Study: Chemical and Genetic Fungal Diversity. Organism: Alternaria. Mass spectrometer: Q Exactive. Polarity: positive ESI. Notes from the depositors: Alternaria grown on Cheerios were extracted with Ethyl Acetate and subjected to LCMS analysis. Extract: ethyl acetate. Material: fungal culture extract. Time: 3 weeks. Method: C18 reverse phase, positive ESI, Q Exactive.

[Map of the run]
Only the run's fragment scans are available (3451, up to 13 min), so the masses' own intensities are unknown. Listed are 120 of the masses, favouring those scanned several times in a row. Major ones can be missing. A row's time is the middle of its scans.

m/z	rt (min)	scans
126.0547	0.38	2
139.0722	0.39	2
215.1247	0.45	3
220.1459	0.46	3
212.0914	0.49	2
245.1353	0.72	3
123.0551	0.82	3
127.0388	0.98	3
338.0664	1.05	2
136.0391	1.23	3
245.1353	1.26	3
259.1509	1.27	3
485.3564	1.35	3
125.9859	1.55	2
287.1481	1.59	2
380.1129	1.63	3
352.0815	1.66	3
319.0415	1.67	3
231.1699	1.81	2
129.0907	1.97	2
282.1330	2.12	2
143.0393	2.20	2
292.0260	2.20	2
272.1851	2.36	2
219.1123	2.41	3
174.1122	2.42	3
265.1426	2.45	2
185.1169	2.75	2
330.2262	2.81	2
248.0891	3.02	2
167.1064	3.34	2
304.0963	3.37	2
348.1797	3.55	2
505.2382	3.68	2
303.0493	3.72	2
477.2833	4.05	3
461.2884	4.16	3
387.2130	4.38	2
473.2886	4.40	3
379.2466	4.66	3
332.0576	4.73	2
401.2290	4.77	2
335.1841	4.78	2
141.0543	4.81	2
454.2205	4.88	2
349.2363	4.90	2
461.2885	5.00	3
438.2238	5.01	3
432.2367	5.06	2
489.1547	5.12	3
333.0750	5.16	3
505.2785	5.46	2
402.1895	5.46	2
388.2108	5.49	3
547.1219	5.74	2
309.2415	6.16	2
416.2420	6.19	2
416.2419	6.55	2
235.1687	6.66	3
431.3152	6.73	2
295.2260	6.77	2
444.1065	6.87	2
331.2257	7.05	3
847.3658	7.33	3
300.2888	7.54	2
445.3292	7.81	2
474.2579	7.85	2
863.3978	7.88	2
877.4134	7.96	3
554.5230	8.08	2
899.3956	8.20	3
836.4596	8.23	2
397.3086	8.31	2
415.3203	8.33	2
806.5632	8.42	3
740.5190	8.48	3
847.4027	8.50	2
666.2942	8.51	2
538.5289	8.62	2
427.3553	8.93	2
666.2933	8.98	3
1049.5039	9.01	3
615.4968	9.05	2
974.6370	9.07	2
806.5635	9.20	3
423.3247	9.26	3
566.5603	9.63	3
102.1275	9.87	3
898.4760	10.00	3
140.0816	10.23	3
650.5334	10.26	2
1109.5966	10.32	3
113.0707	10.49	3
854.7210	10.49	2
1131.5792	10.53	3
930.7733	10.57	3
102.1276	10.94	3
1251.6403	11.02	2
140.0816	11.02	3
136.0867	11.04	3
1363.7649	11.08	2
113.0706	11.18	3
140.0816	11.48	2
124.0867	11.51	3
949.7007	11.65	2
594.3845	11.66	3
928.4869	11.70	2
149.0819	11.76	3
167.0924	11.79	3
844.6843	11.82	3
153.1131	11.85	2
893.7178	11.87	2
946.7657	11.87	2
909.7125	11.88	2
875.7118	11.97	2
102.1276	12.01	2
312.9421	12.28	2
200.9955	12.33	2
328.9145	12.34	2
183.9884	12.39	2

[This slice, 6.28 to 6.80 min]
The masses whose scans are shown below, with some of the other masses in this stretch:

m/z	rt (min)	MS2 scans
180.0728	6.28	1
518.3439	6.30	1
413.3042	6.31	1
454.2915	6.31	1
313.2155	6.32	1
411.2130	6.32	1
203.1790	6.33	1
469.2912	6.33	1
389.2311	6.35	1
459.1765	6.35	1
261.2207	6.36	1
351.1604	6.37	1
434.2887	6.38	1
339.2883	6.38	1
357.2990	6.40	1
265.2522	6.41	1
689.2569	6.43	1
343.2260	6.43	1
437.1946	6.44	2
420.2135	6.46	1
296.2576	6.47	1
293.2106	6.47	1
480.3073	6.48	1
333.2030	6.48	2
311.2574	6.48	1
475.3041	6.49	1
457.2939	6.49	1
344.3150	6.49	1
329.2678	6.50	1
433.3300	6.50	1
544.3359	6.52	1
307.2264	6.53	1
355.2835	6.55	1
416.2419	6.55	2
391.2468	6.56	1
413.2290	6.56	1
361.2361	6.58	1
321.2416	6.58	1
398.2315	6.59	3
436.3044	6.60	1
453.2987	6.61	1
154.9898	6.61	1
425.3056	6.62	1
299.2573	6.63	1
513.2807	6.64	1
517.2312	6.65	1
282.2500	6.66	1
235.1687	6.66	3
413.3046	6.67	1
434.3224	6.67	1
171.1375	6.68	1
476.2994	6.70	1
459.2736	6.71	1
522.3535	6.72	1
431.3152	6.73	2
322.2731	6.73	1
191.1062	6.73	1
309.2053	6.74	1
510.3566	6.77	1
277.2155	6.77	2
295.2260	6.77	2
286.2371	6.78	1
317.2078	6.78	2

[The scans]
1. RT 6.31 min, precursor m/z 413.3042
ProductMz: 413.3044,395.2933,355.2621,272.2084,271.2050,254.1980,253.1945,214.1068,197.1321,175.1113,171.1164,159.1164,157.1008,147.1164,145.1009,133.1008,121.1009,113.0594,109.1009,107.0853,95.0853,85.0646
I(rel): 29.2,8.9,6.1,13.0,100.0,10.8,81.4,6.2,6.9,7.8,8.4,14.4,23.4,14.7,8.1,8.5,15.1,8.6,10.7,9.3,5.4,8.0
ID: Composition C27H41O3+; not identified further. Confidence 0.99. Likely class: Steroids and steroid derivatives.

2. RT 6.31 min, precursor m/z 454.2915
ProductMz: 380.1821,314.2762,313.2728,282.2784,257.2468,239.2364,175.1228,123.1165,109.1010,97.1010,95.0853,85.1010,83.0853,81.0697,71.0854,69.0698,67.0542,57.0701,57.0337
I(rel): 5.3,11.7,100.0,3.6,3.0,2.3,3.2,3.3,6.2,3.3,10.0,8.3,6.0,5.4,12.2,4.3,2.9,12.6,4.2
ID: LPE 16:0, C21H44NO7P, [M+H]+; lysophosphatidylethanolamine by its class-specific fragments.

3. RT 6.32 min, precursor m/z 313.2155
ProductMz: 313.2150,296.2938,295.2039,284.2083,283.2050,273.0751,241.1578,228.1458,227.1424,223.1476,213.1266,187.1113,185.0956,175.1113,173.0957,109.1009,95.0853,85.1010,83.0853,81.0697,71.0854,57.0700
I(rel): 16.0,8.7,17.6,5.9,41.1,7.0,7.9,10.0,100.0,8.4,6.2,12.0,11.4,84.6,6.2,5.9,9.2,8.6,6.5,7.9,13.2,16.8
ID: Composition C21H29O2+; not identified further. Confidence 1.00.

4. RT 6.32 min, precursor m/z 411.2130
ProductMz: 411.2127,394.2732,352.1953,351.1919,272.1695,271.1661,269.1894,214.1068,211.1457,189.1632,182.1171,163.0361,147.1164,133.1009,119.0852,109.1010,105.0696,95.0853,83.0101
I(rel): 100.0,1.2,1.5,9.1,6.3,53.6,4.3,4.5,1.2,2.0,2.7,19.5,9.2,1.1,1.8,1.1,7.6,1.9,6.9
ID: C23H32NaO5+; most likely C23H32O5 as [M+Na]+. No structure assigned. Confidence 0.93.
Chance of each structure for C23H32O5 [M+Na]+: Tricycloalternarene b, CC(=O)OCC(C)=CCCC(C)C1=CCC2(C)OC3=C(CC12)C(=O)C(O)CC3, p=0.11; other, p=0.89

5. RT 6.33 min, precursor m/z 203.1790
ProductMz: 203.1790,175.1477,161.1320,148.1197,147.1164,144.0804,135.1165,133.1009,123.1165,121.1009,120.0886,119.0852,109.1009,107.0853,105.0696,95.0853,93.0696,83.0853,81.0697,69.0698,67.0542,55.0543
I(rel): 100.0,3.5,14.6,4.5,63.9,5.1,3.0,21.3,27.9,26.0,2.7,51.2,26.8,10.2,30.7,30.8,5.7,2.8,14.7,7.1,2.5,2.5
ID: Composition C15H23+; not identified further. Confidence 1.00.

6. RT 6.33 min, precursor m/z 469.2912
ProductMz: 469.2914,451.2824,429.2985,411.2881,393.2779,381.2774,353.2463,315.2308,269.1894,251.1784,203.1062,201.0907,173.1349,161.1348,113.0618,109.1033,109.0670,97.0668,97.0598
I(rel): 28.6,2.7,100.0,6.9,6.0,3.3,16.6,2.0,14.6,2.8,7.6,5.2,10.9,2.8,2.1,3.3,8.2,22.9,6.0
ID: Composition C27H42NaO5+; not identified further. This ion alone may not settle the call. Confidence 0.94.

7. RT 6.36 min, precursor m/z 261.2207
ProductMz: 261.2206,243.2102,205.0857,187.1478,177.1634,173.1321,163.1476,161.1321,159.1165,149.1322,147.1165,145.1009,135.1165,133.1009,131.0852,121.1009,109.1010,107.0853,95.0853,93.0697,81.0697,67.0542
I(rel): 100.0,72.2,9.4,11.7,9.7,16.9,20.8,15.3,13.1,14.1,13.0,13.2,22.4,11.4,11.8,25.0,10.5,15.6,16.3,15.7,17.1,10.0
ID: Composition C18H29O+; not identified further. Confidence 1.00.

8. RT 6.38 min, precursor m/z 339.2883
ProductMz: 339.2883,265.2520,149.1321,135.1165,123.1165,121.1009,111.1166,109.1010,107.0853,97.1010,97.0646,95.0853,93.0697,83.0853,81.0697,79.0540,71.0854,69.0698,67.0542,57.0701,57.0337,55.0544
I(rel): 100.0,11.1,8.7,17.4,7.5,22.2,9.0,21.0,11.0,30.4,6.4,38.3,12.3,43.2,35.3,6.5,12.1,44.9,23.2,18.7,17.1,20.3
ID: Composition C21H39O3+; not identified further. Confidence 1.00. Likely class: Glycerolipids.

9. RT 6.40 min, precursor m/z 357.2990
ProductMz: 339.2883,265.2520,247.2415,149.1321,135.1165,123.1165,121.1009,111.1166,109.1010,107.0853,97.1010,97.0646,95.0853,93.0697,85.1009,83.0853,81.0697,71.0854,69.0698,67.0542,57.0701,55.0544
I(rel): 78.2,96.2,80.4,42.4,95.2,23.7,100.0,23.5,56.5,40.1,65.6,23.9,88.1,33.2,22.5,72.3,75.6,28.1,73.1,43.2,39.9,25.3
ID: C21H40O4, seen as [M+H]+: MG 18:1. Double-bond position and branching are not determined. (monoacylglycerol)

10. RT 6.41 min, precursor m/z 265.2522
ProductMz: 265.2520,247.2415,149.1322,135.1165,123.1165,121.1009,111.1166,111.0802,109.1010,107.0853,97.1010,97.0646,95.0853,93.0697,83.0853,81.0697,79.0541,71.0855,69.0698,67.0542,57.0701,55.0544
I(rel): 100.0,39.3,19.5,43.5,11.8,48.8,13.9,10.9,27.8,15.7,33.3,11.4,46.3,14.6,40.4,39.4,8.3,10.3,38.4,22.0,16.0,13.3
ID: Composition C18H33O+; not identified further. Confidence 1.00. Likely class: Fatty Acyls.

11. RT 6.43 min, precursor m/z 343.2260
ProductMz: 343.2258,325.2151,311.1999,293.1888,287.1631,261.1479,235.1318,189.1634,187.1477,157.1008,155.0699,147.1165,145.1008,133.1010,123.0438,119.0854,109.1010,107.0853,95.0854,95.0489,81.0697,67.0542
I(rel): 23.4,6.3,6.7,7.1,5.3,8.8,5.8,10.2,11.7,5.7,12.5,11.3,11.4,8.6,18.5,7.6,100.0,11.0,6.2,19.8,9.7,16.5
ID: Composition C22H31O3+; not identified further. Confidence 1.00. Likely class: Prenol lipids.

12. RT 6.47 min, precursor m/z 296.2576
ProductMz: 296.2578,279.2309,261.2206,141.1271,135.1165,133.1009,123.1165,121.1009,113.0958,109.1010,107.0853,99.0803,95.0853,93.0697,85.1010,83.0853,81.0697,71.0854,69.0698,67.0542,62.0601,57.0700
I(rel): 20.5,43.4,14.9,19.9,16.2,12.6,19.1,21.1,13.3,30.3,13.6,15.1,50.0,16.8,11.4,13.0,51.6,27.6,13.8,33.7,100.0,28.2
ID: [M+H]+ of NAE 16:2, C18H33NO2 (rule-based lipid annotation). Double-bond position and branching are not determined.

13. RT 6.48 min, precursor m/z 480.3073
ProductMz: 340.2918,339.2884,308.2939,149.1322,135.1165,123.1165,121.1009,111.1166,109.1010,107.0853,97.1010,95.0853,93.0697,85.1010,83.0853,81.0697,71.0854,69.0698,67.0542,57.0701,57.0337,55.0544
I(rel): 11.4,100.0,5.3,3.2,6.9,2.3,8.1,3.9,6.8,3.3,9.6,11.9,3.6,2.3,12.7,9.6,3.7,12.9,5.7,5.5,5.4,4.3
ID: lysophosphatidylethanolamine; LPE 18:1; C23H46NO7P; [M+H]+. Double-bond position and branching are not determined.

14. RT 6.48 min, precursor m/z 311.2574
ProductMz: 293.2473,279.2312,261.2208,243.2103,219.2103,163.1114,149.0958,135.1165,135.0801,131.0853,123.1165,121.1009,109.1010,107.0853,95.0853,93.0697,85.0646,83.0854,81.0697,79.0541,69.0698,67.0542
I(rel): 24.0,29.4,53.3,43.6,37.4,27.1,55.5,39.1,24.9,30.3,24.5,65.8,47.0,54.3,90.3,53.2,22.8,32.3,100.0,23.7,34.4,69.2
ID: Composition C19H35O3+; not identified further. Confidence 1.00. Likely class: Fatty Acyls.

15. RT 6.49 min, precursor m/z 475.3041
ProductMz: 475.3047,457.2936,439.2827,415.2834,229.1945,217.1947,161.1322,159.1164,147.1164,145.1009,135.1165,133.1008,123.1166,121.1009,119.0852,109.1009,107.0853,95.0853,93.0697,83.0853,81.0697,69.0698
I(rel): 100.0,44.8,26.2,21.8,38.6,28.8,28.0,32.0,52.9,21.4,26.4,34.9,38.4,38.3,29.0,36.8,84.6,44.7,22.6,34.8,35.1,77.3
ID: Composition C28H43O6+; not identified further. Confidence 0.99.

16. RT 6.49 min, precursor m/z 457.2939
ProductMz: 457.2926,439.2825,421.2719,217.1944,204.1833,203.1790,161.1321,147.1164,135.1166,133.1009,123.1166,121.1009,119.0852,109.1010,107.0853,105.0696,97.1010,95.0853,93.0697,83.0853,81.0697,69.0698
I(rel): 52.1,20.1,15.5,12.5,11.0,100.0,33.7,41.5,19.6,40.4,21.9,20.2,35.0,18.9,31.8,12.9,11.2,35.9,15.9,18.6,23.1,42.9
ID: Composition C28H41O5+; not identified further. Confidence 0.99.

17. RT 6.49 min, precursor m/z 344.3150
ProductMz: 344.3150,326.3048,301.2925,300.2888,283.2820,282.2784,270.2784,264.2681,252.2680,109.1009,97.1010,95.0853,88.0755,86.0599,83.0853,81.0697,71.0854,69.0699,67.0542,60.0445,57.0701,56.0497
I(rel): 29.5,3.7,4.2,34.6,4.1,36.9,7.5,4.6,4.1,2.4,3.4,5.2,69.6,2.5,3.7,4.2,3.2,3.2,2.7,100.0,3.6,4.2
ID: C20H42NO3+; most likely C20H41NO3 as [M+H]+. No structure assigned. Confidence 0.70.
Chance of each structure for C20H41NO3 [M+H]+: 4-(hydroxymethyl)-2-methyl-6-tetradecyl-1,3-oxazinan-5-ol, CCCCCCCCCCCCCCC1OC(C)NC(CO)C1O, p=0.39; other, p=0.61

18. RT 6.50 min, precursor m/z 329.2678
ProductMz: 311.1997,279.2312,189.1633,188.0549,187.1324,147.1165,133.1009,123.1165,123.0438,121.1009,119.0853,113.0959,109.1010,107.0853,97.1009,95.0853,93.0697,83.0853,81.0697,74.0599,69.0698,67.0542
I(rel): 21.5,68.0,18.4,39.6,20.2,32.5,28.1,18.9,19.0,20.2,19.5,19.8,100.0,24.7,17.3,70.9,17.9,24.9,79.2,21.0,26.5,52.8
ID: Tentatively the lipid FA 19:1;O2 (C19H36O4, [M+H]+). Confidence 0.52.

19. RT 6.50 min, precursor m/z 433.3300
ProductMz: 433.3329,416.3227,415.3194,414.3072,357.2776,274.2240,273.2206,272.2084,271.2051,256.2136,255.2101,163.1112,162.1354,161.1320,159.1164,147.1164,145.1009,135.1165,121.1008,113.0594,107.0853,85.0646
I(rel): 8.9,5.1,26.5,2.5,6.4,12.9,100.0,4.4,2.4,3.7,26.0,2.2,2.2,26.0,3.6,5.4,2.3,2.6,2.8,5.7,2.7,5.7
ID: C27H45O4+; most likely C27H44O4 as [M+H]+. No structure assigned. Confidence 0.96.

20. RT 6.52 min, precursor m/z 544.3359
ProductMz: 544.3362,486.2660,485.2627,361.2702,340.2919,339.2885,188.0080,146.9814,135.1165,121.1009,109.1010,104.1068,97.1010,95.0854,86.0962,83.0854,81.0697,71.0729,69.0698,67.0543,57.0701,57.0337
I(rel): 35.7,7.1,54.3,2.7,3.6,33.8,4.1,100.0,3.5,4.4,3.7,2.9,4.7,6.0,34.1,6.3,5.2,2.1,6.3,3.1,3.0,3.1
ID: [M+Na]+ of LPC 18:1, C26H52NO7P. Confidence 0.90.

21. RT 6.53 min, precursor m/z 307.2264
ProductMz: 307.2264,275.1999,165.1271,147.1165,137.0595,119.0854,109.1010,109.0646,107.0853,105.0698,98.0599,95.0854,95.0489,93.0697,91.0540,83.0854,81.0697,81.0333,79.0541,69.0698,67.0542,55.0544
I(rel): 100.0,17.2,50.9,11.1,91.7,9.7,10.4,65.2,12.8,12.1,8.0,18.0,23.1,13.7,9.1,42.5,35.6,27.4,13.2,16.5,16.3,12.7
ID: Composition C19H31O3+; not identified further. Confidence 1.00.

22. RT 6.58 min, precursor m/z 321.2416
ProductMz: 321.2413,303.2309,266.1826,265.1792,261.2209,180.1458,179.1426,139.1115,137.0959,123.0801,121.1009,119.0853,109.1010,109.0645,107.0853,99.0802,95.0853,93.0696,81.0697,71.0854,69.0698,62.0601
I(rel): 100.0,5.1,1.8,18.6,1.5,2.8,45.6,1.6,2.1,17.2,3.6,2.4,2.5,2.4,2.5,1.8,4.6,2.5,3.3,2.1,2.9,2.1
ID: Precursor loses H2O to 303.2309, C4H8 to 265.1792. Tentatively the lipid FA 20:4;O (C20H32O3, [M+H]+). Confidence 0.53.

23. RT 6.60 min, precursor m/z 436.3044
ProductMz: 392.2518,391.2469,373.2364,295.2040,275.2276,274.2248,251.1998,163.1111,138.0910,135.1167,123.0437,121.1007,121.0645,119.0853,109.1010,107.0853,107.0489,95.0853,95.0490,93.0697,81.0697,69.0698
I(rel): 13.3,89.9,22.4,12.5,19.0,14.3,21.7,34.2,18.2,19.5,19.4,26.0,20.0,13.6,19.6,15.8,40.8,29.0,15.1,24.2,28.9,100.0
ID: Precursor loses C2H7N to 391.2469. C25H42NO5+; most likely C25H38O5 as [M+NH4]+. No structure assigned. Confidence 0.80.

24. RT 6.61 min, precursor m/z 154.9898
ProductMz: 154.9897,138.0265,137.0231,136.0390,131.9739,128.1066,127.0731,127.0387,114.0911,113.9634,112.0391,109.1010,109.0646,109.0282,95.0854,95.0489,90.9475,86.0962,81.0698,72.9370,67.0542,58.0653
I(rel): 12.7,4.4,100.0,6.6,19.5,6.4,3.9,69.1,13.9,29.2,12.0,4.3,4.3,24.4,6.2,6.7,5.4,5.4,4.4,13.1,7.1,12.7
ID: Probably not a sample metabolite as such: iron adduct ion, FeC4H7N2O+. This scan alone may not settle the call. Confidence 0.91.

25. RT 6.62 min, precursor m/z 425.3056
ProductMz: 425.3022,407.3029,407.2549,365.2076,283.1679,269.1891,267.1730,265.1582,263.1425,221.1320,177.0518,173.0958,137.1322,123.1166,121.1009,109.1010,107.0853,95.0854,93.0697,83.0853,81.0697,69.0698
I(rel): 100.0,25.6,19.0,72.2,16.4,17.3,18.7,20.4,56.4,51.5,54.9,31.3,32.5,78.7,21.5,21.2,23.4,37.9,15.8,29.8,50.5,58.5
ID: Ion formula probably C28H41O3+. This scan alone may not settle the call. Confidence 0.74.

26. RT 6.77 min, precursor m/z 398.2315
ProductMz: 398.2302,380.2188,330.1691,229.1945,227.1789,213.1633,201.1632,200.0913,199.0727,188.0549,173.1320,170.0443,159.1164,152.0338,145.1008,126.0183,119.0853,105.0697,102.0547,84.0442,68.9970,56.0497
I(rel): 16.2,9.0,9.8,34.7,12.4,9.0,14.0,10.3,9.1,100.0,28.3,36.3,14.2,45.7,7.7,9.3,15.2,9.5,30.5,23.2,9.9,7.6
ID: C24H32NO4+; most likely C24H31NO4 as [M+H]+. No structure assigned. Confidence 0.94. Likely class: Pyrrolines.
Chance of each structure for C24H31NO4 [M+H]+: Altercrasin E, CC=CC1C=C2C=CC3CC(C)CCC3C2(C)C(=O)C12C(=O)NC(C(C)O)C2=O, p=0.15; CC=CC=CC1C=CC2CC(C)C=CC2C1(C)C(O)=C1C(=O)NC(C(C)O)C1=O (in silico), p=0.10; other, p=0.75

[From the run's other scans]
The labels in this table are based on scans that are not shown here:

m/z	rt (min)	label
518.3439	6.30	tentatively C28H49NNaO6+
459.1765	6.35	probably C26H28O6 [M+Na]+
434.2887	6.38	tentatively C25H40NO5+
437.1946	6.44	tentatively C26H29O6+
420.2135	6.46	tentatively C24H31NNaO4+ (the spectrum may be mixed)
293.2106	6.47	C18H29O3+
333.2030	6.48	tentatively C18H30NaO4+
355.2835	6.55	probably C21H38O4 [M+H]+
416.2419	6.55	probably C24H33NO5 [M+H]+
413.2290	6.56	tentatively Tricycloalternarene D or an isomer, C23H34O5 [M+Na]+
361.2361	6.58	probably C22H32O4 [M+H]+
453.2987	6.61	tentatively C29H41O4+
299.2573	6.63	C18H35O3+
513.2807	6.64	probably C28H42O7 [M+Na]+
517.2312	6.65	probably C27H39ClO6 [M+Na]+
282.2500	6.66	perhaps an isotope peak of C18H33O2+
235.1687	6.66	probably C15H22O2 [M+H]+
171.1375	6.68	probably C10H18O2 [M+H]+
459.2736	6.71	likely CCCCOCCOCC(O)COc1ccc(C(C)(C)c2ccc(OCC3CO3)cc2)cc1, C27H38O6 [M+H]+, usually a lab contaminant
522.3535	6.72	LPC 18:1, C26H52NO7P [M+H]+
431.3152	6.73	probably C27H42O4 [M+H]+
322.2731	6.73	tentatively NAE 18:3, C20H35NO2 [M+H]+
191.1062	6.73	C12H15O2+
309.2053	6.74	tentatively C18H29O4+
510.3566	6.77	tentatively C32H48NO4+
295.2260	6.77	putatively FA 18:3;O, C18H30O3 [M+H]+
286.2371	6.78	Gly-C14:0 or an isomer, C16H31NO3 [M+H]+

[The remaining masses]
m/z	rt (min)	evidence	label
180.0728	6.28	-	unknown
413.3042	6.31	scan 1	C27H41O3+
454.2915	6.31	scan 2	LPE 16:0, C21H44NO7P [M+H]+
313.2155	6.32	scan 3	C21H29O2+
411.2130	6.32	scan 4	probably C23H32O5 [M+Na]+
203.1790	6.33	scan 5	C15H23+
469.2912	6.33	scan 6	probably C27H42NaO5+
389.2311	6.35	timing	probably [M+H]+ of the molecule that gives 411.2130 (C23H32O5)
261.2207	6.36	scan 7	C18H29O+
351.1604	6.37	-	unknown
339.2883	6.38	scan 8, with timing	probably [M+H-H2O]+ of the molecule that gives 357.2990 (putatively MG 18:1)
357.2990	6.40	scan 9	putatively MG 18:1, C21H40O4 [M+H]+
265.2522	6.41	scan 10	C18H33O+
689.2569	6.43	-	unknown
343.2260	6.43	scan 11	C22H31O3+
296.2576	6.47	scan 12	NAE 16:2, C18H33NO2 [M+H]+
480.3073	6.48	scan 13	LPE 18:1, C23H46NO7P [M+H]+
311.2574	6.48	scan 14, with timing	probably [M+H-H2O]+ of the molecule that gives 329.2678 (tentatively FA 19:1;O2)
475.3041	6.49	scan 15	C28H43O6+
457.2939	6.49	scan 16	C28H41O5+
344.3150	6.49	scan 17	probably C20H41NO3 [M+H]+
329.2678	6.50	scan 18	tentatively FA 19:1;O2, C19H36O4 [M+H]+
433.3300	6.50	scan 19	probably C27H44O4 [M+H]+
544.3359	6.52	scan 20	LPC 18:1, C26H52NO7P [M+Na]+
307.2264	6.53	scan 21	C19H31O3+
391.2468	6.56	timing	probably [M+H]+ of the molecule that gives 413.2290 (tentatively Tricycloalternarene D or an isomer)
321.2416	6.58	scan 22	tentatively FA 20:4;O, C20H32O3 [M+H]+
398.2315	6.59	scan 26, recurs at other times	probably C24H31NO4 [M+H]+ (perhaps background, or a peak's tail)
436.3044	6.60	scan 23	probably C25H38O5 [M+NH4]+
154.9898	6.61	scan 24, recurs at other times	probably an iron adduct ion (perhaps background, or a peak's tail)
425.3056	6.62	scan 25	tentatively C28H41O3+
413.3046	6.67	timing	probably [M+H-H2O]+ of the molecule that gives 431.3152 (C27H42O4)
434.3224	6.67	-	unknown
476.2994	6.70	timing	probably [M+NH4]+ of the molecule that gives 459.2736 (C27H38O6), usually a lab contaminant
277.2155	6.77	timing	probably [M+H-H2O]+ of the molecule that gives 295.2260 (putatively FA 18:3;O)
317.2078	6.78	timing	probably [M+Na]+ of the molecule that gives 295.2260 (putatively FA 18:3;O)

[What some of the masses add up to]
- At 6.32 min, 2 masses probably come from one molecule, C23H32O5: 411.2130 [M+Na]+ and 389.2311 [M+H]+.
- At 6.40 min, 2 masses probably come from one molecule, putatively MG 18:1 (C21H40O4): 357.2990 [M+H]+ and 339.2883 [M+H-H2O]+.
- At 6.50 min, 2 masses probably come from one molecule, tentatively FA 19:1;O2 (C19H36O4): 329.2678 [M+H]+ and 311.2574 [M+H-H2O]+.
- At 6.56 min, 2 masses probably come from one molecule, tentatively Tricycloalternarene D or an isomer (C23H34O5): 413.2290 [M+Na]+ and 391.2468 [M+H]+.
- At 6.71 min, 2 masses probably come from one molecule, likely CCCCOCCOCC(O)COc1ccc(C(C)(C)c2ccc(OCC3CO3)cc2)cc1 (C27H38O6), usually a lab contaminant: 459.2736 [M+H]+ and 476.2994 [M+NH4]+.
- At 6.73 min, 2 masses probably come from one molecule, C27H42O4: 431.3152 [M+H]+ and 413.3046 [M+H-H2O]+.
- At 6.77 min, 3 masses probably come from one molecule, putatively FA 18:3;O (C18H30O3): 295.2260 [M+H]+, 317.2078 [M+Na]+ and 277.2155 [M+H-H2O]+.